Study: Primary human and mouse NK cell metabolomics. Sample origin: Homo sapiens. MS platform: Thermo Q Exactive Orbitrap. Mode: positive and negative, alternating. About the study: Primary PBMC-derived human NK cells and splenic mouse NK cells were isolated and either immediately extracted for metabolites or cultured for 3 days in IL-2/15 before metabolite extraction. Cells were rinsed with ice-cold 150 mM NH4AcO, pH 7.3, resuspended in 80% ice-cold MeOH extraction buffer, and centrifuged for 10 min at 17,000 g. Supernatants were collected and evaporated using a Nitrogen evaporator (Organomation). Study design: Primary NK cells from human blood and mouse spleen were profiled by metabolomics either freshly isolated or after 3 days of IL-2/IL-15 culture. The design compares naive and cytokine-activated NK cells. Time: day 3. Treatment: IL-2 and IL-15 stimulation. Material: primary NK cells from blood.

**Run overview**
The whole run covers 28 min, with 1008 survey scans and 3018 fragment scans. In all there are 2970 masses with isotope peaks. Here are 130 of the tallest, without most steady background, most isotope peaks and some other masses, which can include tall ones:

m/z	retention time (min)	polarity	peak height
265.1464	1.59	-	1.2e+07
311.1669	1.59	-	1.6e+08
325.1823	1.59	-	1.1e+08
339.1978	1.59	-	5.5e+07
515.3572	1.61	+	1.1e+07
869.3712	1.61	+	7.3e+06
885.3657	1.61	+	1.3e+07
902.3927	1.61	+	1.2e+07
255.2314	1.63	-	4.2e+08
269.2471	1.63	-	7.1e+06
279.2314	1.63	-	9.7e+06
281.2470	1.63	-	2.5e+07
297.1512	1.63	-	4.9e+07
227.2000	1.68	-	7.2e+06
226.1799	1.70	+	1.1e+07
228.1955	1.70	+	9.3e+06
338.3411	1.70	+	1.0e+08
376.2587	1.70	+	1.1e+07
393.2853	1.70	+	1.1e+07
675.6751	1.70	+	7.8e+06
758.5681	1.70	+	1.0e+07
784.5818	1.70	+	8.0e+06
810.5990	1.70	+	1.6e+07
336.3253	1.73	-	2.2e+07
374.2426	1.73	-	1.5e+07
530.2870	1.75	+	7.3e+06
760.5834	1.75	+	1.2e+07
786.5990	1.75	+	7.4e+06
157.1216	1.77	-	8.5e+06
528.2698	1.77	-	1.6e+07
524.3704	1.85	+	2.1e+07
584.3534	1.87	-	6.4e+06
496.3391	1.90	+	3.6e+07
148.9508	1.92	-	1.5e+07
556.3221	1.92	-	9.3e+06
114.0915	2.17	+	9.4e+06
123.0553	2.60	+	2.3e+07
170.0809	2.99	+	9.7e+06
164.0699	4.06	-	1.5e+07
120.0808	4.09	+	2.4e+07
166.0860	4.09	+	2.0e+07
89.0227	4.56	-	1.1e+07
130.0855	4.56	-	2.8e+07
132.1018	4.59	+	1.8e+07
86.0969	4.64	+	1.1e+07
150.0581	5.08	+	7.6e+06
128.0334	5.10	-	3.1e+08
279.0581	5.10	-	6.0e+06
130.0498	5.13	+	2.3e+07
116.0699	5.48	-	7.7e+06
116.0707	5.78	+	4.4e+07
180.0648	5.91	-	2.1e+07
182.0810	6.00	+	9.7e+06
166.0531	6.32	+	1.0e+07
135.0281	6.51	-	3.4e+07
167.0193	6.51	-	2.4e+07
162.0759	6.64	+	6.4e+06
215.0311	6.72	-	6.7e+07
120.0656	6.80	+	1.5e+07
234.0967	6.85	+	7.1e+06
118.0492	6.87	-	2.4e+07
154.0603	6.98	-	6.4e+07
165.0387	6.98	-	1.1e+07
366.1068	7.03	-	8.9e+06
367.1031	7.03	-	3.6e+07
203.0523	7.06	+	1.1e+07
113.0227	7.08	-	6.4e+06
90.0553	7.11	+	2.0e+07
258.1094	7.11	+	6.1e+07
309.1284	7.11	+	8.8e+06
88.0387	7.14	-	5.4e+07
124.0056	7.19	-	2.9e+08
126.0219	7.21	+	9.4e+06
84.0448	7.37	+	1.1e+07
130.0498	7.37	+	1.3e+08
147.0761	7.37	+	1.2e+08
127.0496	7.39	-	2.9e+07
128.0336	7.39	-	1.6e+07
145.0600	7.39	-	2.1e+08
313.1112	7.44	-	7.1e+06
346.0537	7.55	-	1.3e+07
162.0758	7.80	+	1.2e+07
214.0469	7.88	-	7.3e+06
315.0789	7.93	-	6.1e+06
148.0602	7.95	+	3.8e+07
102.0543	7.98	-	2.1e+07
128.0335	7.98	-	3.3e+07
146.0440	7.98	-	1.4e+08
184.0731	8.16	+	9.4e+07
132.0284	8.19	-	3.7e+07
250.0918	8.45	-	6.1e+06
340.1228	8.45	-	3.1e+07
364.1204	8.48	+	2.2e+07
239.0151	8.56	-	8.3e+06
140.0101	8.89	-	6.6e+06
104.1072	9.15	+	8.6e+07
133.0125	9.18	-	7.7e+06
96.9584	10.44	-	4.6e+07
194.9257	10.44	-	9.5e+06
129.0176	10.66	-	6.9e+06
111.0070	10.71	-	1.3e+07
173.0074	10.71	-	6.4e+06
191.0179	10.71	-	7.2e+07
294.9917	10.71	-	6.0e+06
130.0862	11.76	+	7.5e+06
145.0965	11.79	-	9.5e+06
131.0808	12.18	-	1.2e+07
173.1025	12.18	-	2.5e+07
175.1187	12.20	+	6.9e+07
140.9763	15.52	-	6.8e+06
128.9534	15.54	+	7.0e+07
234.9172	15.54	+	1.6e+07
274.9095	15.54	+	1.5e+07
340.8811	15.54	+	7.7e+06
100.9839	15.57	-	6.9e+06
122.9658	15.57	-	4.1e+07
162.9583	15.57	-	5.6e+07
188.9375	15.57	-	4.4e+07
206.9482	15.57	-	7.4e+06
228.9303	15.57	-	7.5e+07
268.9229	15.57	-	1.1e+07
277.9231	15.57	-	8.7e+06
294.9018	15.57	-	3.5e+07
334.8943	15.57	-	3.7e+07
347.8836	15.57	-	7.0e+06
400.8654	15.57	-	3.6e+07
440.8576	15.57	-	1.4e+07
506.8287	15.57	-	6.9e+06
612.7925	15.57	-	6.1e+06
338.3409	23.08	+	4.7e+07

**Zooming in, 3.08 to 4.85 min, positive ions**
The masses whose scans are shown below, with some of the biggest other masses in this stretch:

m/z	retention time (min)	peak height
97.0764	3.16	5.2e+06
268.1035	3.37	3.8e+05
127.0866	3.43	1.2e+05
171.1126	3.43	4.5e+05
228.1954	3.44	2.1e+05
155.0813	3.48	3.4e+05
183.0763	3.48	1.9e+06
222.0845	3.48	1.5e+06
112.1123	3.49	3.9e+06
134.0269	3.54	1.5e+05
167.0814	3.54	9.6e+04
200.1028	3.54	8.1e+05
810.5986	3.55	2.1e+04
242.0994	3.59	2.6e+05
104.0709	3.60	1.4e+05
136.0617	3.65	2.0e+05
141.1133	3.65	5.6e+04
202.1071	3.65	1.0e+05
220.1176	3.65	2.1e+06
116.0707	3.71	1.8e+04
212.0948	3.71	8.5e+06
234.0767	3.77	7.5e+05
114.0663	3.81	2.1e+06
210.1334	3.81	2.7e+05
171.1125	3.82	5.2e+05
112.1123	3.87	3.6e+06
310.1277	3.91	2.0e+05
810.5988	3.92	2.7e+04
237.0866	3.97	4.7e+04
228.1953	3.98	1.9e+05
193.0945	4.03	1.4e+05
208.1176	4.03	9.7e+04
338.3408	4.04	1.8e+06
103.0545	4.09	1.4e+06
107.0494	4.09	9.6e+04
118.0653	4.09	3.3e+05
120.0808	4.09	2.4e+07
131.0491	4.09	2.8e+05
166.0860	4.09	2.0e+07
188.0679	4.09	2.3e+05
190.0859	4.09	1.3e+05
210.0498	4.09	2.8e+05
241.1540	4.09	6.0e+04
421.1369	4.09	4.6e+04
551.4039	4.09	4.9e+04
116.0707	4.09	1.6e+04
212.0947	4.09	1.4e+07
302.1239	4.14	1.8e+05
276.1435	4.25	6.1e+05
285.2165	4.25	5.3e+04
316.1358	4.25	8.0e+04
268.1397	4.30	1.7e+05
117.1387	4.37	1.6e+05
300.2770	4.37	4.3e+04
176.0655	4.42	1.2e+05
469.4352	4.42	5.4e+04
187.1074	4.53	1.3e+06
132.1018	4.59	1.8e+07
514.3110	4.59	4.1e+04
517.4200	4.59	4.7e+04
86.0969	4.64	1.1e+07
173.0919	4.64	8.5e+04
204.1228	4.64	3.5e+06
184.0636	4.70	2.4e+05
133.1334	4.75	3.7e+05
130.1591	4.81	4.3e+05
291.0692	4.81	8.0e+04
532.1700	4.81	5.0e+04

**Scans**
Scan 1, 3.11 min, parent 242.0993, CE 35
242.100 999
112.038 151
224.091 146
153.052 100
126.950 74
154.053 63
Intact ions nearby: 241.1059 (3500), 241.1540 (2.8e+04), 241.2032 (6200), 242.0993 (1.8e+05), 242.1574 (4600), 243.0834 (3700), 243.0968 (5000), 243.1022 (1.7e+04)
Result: [M+Na]+ of C9H17NO5; best candidate, uncertain: pantothenic acid, CC(C)(CO)C(O)C(=O)NCCC(=O)O.
Possible structures for C9H17NO5 [M+Na]+ (probability): pantothenic acid, CC(C)(CO)C(O)C(=O)NCCC(=O)O 0.58; none of these 0.42
Peak assignments: 242.100 = precursor; 224.091 = C9H15NNaO4+; 153.052 = C6H10NaO3+; 112.038 = C3H7NNaO2+

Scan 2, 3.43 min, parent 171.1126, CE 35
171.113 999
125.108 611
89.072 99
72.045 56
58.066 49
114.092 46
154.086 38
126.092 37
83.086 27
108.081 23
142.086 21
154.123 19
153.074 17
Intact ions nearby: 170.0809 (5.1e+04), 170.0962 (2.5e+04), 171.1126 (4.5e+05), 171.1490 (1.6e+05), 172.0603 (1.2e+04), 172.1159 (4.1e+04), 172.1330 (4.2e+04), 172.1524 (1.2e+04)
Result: The ion is C8H15N2O2+.
Peak assignments: 171.113 = precursor; 154.086 = C8H12NO2+; 126.092 = C7H12NO+; 125.108 = C7H13N2+; 114.092 = C6H12NO+; 89.072 = C3H9N2O+; 83.086 = C6H11+; 72.045 = C3H6NO+; 58.066 = C3H8N+

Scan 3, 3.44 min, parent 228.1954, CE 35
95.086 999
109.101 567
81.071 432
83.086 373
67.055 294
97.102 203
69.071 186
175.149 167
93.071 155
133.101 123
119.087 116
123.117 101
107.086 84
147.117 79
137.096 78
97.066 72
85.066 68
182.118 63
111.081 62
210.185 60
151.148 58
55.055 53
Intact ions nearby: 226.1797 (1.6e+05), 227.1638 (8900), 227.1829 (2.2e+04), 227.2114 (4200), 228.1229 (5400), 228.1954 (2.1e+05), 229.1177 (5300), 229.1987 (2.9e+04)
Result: The ion is C13H26NO2+.
Peak assignments: 210.185 = C13H24NO+; 175.149 = C13H19+; 151.148 = C11H19+; 147.117 = C11H15+; 133.101 = C10H13+; 123.117 = C9H15+; 119.087 = C9H11+; 111.081 = C7H11O+; 109.101 = C8H13+; 107.086 = C8H11+; 97.102 = C7H13+; 97.066 = C6H9O+; 95.086 = C7H11+; 93.071 = C7H9+; 85.066 = C5H9O+; 83.086 = C6H11+; 81.071 = C6H9+; 69.071 = C5H9+; 67.055 = C5H7+; 55.055 = C4H7+

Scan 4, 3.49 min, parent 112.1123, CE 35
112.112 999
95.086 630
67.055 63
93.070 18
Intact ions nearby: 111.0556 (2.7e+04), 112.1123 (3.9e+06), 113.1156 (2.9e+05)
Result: The ion is C7H14N+.
Peak assignments: 112.112 = precursor; 95.086 = C7H11+; 67.055 = C5H7+

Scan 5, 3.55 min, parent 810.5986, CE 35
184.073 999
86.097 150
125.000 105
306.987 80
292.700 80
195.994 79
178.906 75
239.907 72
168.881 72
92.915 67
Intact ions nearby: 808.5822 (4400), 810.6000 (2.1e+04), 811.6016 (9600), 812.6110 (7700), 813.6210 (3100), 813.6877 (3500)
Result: Lipid: PC 38:4 (C46H84NO8P, [M+H]+).
Peak assignments: 184.073 = C5H15NO4P+; 125.000 = C2H6O4P+; 86.097 = C5H12N+

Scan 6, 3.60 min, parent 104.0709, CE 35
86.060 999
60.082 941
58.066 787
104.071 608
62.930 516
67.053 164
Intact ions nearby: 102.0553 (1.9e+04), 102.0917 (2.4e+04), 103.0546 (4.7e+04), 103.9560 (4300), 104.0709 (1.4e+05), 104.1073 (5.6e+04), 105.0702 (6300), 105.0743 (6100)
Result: The ion is C4H10NO2+.
Possible structures for C4H6O2 [M+NH4]+ (probability): gamma-Butyrolactone, O=C1CCCO1 0.27; none of these 0.73
Peak assignments: 104.071 = precursor; 86.060 = C4H8NO+; 60.082 = C3H10N+; 58.066 = C3H8N+

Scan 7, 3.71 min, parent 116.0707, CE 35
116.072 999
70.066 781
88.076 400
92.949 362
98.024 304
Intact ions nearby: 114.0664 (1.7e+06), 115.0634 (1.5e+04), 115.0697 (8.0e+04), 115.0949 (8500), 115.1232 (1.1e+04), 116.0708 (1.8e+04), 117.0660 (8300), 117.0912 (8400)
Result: C5H10NO2+; most likely C5H9NO2 as [M+H]+. No structure assigned. Likely class: Carboxylic acids and derivatives.
Possible structures for C5H9NO2 [M+H]+ (probability): Proline, O=C(O)C1CCCN1 0.11; none of these 0.89
Peak assignments: 116.072 = precursor; 88.076 = C4H10NO+; 70.066 = C4H8N+

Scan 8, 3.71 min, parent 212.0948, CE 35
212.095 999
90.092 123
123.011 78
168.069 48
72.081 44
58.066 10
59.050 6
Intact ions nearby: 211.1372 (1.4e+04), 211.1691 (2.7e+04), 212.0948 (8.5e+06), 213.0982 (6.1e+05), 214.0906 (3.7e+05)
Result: The ion is C7H18NO4S+. Likely class: Organic sulfonic acids and derivatives.
Peak assignments: 212.095 = precursor; 168.069 = C5H14NO3S+; 123.011 = C3H7O3S+; 90.092 = C4H12NO+; 72.081 = C4H10N+; 59.050 = C3H7O+; 58.066 = C3H8N+

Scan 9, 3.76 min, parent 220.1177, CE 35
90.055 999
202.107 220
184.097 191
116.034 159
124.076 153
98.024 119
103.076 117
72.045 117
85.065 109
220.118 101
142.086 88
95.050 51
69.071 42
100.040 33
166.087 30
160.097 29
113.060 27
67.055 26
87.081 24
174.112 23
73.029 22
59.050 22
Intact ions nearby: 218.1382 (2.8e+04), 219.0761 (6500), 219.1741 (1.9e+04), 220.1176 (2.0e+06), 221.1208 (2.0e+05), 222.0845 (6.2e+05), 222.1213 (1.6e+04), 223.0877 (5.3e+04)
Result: This mass peaks at the same time as that of scan 1, and together they fit one molecule, C9H17NO5, as [M+Na]+ there and [M+H]+ here. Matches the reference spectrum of pantothenic acid. Formula C9H17NO5, ion [M+H]+, structure CC(C)(CO)C(O)C(=O)NCCC(=O)O. Class: Organooxygen compounds.
Peak assignments: 220.118 = precursor; 202.107 = C9H16NO4+; 184.097 = C9H14NO3+; 174.112 = C8H16NO3+; 166.087 = C9H12NO2+; 160.097 = C7H14NO3+ from *CNC(=O)C(O)C(C)(C)CO; 142.086 = C7H12NO2+; 124.076 = C7H10NO+; 116.034 = C4H6NO3+ from *C(=O)NCCC(=O)O; 113.060 = C6H9O2+; 103.076 = C5H11O2+ from *C(O)C(C)(C)CO; 100.040 = C4H6NO2+; 98.024 = C4H4NO2+; 95.050 = C6H7O+; 90.055 = C3H8NO2+; 87.081 = C5H11O+; 85.065 = C5H9O+; 73.029 = C3H5O2+; 72.045 = C3H6NO+; 69.071 = C5H9+; 67.055 = C5H7+; 59.050 = C3H7O+

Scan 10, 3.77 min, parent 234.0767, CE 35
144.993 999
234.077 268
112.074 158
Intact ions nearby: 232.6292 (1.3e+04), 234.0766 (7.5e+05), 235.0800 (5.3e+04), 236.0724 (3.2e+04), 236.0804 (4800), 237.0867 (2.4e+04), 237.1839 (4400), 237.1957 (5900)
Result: C7H17NNaO4S+; most likely C7H17NO4S as [M+Na]+. No structure assigned. Likely class: Organic sulfonic acids and derivatives.
Possible structures for C7H17NO4S [M+Na]+ (probability): C[N+](C)(CCO)CCCS(=O)(=O)[O-] 0.33; none of these 0.67
Peak assignments: 234.077 = precursor; 144.993 = C3H6NaO3S+; 112.074 = C4H11NNaO+

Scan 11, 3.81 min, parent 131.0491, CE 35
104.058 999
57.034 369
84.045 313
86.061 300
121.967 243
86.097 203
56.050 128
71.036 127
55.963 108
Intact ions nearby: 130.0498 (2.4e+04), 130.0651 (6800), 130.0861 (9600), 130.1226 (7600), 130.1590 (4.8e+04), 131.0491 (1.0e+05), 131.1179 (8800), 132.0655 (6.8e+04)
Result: Small ions: 57.034 C3H5O+, 56.050 C3H6N+.

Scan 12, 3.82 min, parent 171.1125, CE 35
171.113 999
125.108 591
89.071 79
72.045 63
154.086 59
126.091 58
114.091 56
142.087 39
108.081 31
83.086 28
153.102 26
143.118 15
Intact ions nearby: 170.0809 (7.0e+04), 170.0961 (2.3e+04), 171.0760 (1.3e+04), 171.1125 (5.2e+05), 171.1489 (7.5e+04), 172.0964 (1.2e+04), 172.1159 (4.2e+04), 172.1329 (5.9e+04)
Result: The ion is C8H15N2O2+.
Peak assignments: 171.113 = precursor; 154.086 = C8H12NO2+; 153.102 = C8H13N2O+; 142.087 = C7H12NO2+; 126.091 = C7H12NO+; 125.108 = C7H13N2+; 114.091 = C6H12NO+; 108.081 = C7H10N+; 89.071 = C3H9N2O+; 83.086 = C6H11+; 72.045 = C3H6NO+

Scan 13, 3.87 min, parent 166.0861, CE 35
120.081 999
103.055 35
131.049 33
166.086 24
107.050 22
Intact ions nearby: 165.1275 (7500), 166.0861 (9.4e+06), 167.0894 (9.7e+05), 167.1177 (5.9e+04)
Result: Level 2: Phenylalanine | C9H11NO2 | [M+H]+ | NC(Cc1ccccc1)C(=O)O. Class: Organic acids and derivatives / Carboxylic acids and derivatives.
Peak assignments: 166.086 = precursor; 131.049 = C9H7O+; 120.081 = C8H10N+; 107.050 = C7H7O+; 103.055 = C8H7+

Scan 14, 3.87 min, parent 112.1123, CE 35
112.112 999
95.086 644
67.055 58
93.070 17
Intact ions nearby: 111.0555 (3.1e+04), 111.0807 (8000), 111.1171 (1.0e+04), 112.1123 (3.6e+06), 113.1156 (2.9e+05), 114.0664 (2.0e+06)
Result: The ion is C7H14N+.
Peak assignments: 112.112 = precursor; 95.086 = C7H11+; 67.055 = C5H7+

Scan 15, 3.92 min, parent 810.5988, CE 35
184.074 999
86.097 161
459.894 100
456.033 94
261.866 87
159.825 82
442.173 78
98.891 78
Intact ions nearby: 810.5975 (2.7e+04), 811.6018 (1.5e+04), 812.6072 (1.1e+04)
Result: Lipid: PC 38:4 (C46H84NO8P, [M+H]+).
Peak assignments: 184.074 = C5H15NO4P+; 86.097 = C5H12N+

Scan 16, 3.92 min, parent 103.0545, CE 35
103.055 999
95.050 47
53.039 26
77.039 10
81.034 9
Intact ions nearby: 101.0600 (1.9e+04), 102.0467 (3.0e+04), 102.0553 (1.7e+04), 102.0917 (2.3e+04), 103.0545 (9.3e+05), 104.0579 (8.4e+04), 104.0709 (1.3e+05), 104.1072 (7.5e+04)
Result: The ion is C8H7+. Possibly formed in the source.

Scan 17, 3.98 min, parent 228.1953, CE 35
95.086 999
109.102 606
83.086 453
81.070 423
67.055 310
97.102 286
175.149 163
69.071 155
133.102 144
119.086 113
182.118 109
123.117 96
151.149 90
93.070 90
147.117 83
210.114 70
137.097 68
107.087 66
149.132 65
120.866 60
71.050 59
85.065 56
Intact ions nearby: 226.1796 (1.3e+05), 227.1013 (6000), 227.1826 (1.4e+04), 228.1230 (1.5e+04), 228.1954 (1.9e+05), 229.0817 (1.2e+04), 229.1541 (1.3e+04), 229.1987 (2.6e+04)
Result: The ion is C13H26NO2+.
Peak assignments: 175.149 = C13H19+; 151.149 = C11H19+; 149.132 = C11H17+; 147.117 = C11H15+; 133.102 = C10H13+; 123.117 = C9H15+; 119.086 = C9H11+; 109.102 = C8H13+; 107.087 = C8H11+; 97.102 = C7H13+; 95.086 = C7H11+; 93.070 = C7H9+; 85.065 = C5H9O+; 83.086 = C6H11+; 81.070 = C6H9+; 71.050 = C4H7O+; 69.071 = C5H9+; 67.055 = C5H7+

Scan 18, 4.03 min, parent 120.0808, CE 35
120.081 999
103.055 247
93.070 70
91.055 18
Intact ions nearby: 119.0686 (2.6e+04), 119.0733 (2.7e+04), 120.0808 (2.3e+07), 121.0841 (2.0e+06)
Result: Elutes with scan 13, whose fragments include this mass, so it may be a piece formed before the scan. Going by this scan only: The ion is C8H10N+.
Peak assignments: 120.081 = precursor; 103.055 = C8H7+; 93.070 = C7H9+; 91.055 = C7H7+

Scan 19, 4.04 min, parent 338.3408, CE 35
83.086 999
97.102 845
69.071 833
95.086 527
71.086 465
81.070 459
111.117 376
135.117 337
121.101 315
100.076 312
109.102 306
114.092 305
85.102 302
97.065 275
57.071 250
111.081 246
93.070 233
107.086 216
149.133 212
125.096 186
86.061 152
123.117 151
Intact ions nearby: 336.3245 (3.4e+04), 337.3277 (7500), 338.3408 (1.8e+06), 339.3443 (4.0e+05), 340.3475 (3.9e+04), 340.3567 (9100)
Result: C22H44NO+; most likely C22H43NO as [M+H]+. No structure assigned. Likely class: Fatty Acyls.
Peak assignments: 149.133 = C11H17+; 135.117 = C10H15+; 125.096 = C8H13O+; 123.117 = C9H15+; 121.101 = C9H13+; 114.092 = C6H12NO+; 111.117 = C8H15+; 111.081 = C7H11O+; 109.102 = C8H13+; 107.086 = C8H11+; 100.076 = C5H10NO+; 97.102 = C7H13+; 97.065 = C6H9O+; 95.086 = C7H11+; 93.070 = C7H9+; 86.061 = C4H8NO+; 85.102 = C6H13+; 83.086 = C6H11+; 81.070 = C6H9+; 71.086 = C5H11+; 69.071 = C5H9+; 57.071 = C4H9+

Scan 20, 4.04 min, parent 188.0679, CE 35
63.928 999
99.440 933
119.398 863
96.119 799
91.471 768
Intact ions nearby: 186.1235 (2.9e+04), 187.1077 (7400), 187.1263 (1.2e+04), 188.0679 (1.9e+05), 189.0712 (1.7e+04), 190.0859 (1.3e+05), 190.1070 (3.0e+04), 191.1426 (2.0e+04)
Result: Appears at about the same time as scan 13, and together they fit one molecule, C9H11NO2, as [M+H]+ there and [M+Na]+ here. The ion is then C9H11NNaO2+.

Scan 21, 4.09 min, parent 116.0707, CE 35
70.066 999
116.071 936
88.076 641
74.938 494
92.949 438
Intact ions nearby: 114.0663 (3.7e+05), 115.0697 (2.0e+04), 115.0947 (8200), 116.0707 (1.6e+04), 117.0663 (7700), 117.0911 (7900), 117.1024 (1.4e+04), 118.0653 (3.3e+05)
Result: The ion is C5H10NO2+. Likely class: Carboxylic acids and derivatives.
Possible structures for C5H11NO3 [M+H-H2O]+ (probability): NC(CCCO)C(=O)O 0.26; N-Lactoyl ethanolamine, CC(O)C(=O)NCCO 0.04; none of these 0.70
Peak assignments: 116.071 = precursor; 88.076 = C4H10NO+; 70.066 = C4H8N+

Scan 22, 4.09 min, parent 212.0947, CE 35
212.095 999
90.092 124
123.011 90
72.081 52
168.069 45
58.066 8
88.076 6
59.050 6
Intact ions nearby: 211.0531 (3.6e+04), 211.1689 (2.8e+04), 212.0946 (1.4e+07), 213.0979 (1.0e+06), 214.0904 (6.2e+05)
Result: The ion is C7H18NO4S+. Likely class: Organic sulfonic acids and derivatives.
Peak assignments: 212.095 = precursor; 168.069 = C5H14NO3S+; 123.011 = C3H7O3S+; 90.092 = C4H12NO+; 88.076 = C4H10NO+; 72.081 = C4H10N+; 59.050 = C3H7O+; 58.066 = C3H8N+

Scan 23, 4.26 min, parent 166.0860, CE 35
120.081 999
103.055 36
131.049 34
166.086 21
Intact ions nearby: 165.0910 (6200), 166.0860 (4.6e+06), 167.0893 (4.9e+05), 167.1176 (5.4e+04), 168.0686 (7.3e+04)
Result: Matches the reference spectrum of Phenylalanine. Formula C9H11NO2, ion [M+H]+, structure NC(Cc1ccccc1)C(=O)O. Class: Carboxylic acids and derivatives.
Peak assignments: 166.086 = precursor; 131.049 = C9H7O+; 120.081 = C8H10N+; 103.055 = C8H7+

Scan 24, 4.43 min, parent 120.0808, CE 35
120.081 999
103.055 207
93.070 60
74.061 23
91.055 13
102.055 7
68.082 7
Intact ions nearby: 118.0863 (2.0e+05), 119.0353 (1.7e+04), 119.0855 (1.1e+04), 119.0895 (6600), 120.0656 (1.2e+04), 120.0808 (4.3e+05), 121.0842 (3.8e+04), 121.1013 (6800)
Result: This mass peaks at the same time as that of scan 13, which has this ion among its fragments, so it may be a piece broken off in the ion source. From this scan alone: The ion is C8H10N+.
Peak assignments: 120.081 = precursor; 103.055 = C8H7+; 93.070 = C7H9+; 91.055 = C7H7+

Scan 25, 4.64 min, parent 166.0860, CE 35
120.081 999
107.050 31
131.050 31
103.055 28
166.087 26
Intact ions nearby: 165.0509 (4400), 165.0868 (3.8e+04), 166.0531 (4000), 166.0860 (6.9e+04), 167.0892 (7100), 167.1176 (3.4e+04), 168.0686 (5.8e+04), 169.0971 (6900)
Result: Best structure, with high confidence: Phenylalanine, NC(Cc1ccccc1)C(=O)O (C9H11NO2, [M+H]+). Likely class: Carboxylic acids and derivatives.
Possible structures for C9H11NO2 [M+H]+ (probability): Phenylalanine, NC(Cc1ccccc1)C(=O)O 0.94; none of these 0.06
Peak assignments: 166.087 = precursor; 120.081 = C8H10N+ phenylalanine immonium

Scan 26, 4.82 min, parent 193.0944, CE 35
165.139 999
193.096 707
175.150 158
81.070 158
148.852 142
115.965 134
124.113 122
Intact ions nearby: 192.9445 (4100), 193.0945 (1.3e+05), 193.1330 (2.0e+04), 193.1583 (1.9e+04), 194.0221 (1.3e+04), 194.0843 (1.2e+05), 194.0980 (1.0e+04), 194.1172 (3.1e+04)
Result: The ion is C8H14N2NaO2+. Another ion of the same compound would help confirm this.

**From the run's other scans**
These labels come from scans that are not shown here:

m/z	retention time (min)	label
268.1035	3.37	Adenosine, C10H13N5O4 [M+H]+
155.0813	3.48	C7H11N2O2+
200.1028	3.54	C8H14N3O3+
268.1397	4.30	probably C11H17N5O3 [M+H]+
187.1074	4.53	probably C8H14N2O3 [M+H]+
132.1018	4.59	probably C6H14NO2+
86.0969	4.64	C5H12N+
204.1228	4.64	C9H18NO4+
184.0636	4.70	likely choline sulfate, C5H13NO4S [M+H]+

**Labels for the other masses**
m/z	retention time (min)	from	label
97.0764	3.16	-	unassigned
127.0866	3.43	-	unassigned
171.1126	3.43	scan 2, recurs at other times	C8H15N2O2+ (perhaps background, or a peak's tail)
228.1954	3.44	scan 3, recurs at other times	C13H26NO2+ (perhaps background, or a peak's tail)
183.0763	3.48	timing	probably [M+H-NH3]+ of the molecule that gives 200.1028 (C8H13N3O3)
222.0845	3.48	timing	probably [M+Na]+ of the molecule that gives 200.1028 (C8H13N3O3)
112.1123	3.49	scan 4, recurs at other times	C7H14N+ (perhaps background, or a peak's tail)
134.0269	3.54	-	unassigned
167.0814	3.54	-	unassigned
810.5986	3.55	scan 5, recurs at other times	PC 38:4, C46H84NO8P [M+H]+ (perhaps background, or a peak's tail)
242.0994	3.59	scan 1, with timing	probably [M+Na]+ of the molecule that gives 220.1176 (putatively pantothenic acid)
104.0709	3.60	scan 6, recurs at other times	C4H10NO2+ (perhaps background, or a peak's tail)
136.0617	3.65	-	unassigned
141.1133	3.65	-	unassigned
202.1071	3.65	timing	probably [M+H-H2O]+ of the molecule that gives 220.1176 (putatively pantothenic acid)
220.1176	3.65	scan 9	putatively pantothenic acid, C9H17NO5 [M+H]+
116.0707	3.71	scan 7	probably C5H9NO2 [M+H]+
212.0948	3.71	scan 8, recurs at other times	C7H18NO4S+ (perhaps background, or a peak's tail)
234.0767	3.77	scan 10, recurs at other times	probably C7H17NO4S [M+Na]+ (perhaps background, or a peak's tail)
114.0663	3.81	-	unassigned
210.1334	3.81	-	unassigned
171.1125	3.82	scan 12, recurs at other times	C8H15N2O2+ (perhaps background, or a peak's tail)
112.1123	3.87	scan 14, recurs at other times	C7H14N+ (perhaps background, or a peak's tail)
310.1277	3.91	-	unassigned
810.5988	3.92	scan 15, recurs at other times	PC 38:4, C46H84NO8P [M+H]+ (perhaps background, or a peak's tail)
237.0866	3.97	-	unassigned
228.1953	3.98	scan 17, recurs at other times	C13H26NO2+ (perhaps background, or a peak's tail)
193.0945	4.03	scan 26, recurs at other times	probably C8H14N2NaO2+ (perhaps background, or a peak's tail)
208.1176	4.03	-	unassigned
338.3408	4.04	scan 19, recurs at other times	probably C22H43NO [M+H]+ (perhaps background, or a peak's tail)
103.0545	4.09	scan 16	probably C8H7+
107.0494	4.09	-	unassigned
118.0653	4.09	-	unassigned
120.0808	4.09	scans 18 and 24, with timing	C8H10N+, probably an in-source fragment of the molecule that gives 166.0860 (putatively Phenylalanine)
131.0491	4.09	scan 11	unassigned
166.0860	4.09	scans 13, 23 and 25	putatively Phenylalanine, C9H11NO2 [M+H]+
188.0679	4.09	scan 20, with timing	probably [M+Na]+ of the molecule that gives 166.0860 (putatively Phenylalanine)
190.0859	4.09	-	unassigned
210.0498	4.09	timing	probably [M+2Na-H]+ of the molecule that gives 166.0860 (putatively Phenylalanine)
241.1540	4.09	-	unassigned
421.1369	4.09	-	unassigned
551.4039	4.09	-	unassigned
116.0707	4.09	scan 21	C5H10NO2+
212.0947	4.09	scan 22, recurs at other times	C7H18NO4S+ (perhaps background, or a peak's tail)
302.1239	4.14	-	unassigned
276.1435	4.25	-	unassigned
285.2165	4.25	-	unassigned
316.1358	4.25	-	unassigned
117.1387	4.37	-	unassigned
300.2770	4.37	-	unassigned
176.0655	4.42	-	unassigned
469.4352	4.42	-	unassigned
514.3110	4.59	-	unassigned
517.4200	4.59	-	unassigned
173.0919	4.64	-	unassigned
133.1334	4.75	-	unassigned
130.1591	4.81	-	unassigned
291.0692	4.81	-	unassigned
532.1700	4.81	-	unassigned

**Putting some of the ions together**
- At 3.54 min, 3 masses probably come from one molecule, C8H13N3O3: 200.1028 [M+H]+, 222.0845 [M+Na]+ and 183.0763 [M+H-NH3]+.
- At 3.65 min, 3 masses probably come from one molecule, putatively pantothenic acid (C9H17NO5): 220.1176 [M+H]+, 242.0994 [M+Na]+ and 202.1071 [M+H-H2O]+.
- At 4.09 min, 4 masses probably come from one molecule, putatively Phenylalanine (C9H11NO2): 166.0860 [M+H]+, 188.0679 [M+Na]+, 210.0498 [M+2Na-H]+ and 120.0808 fragment.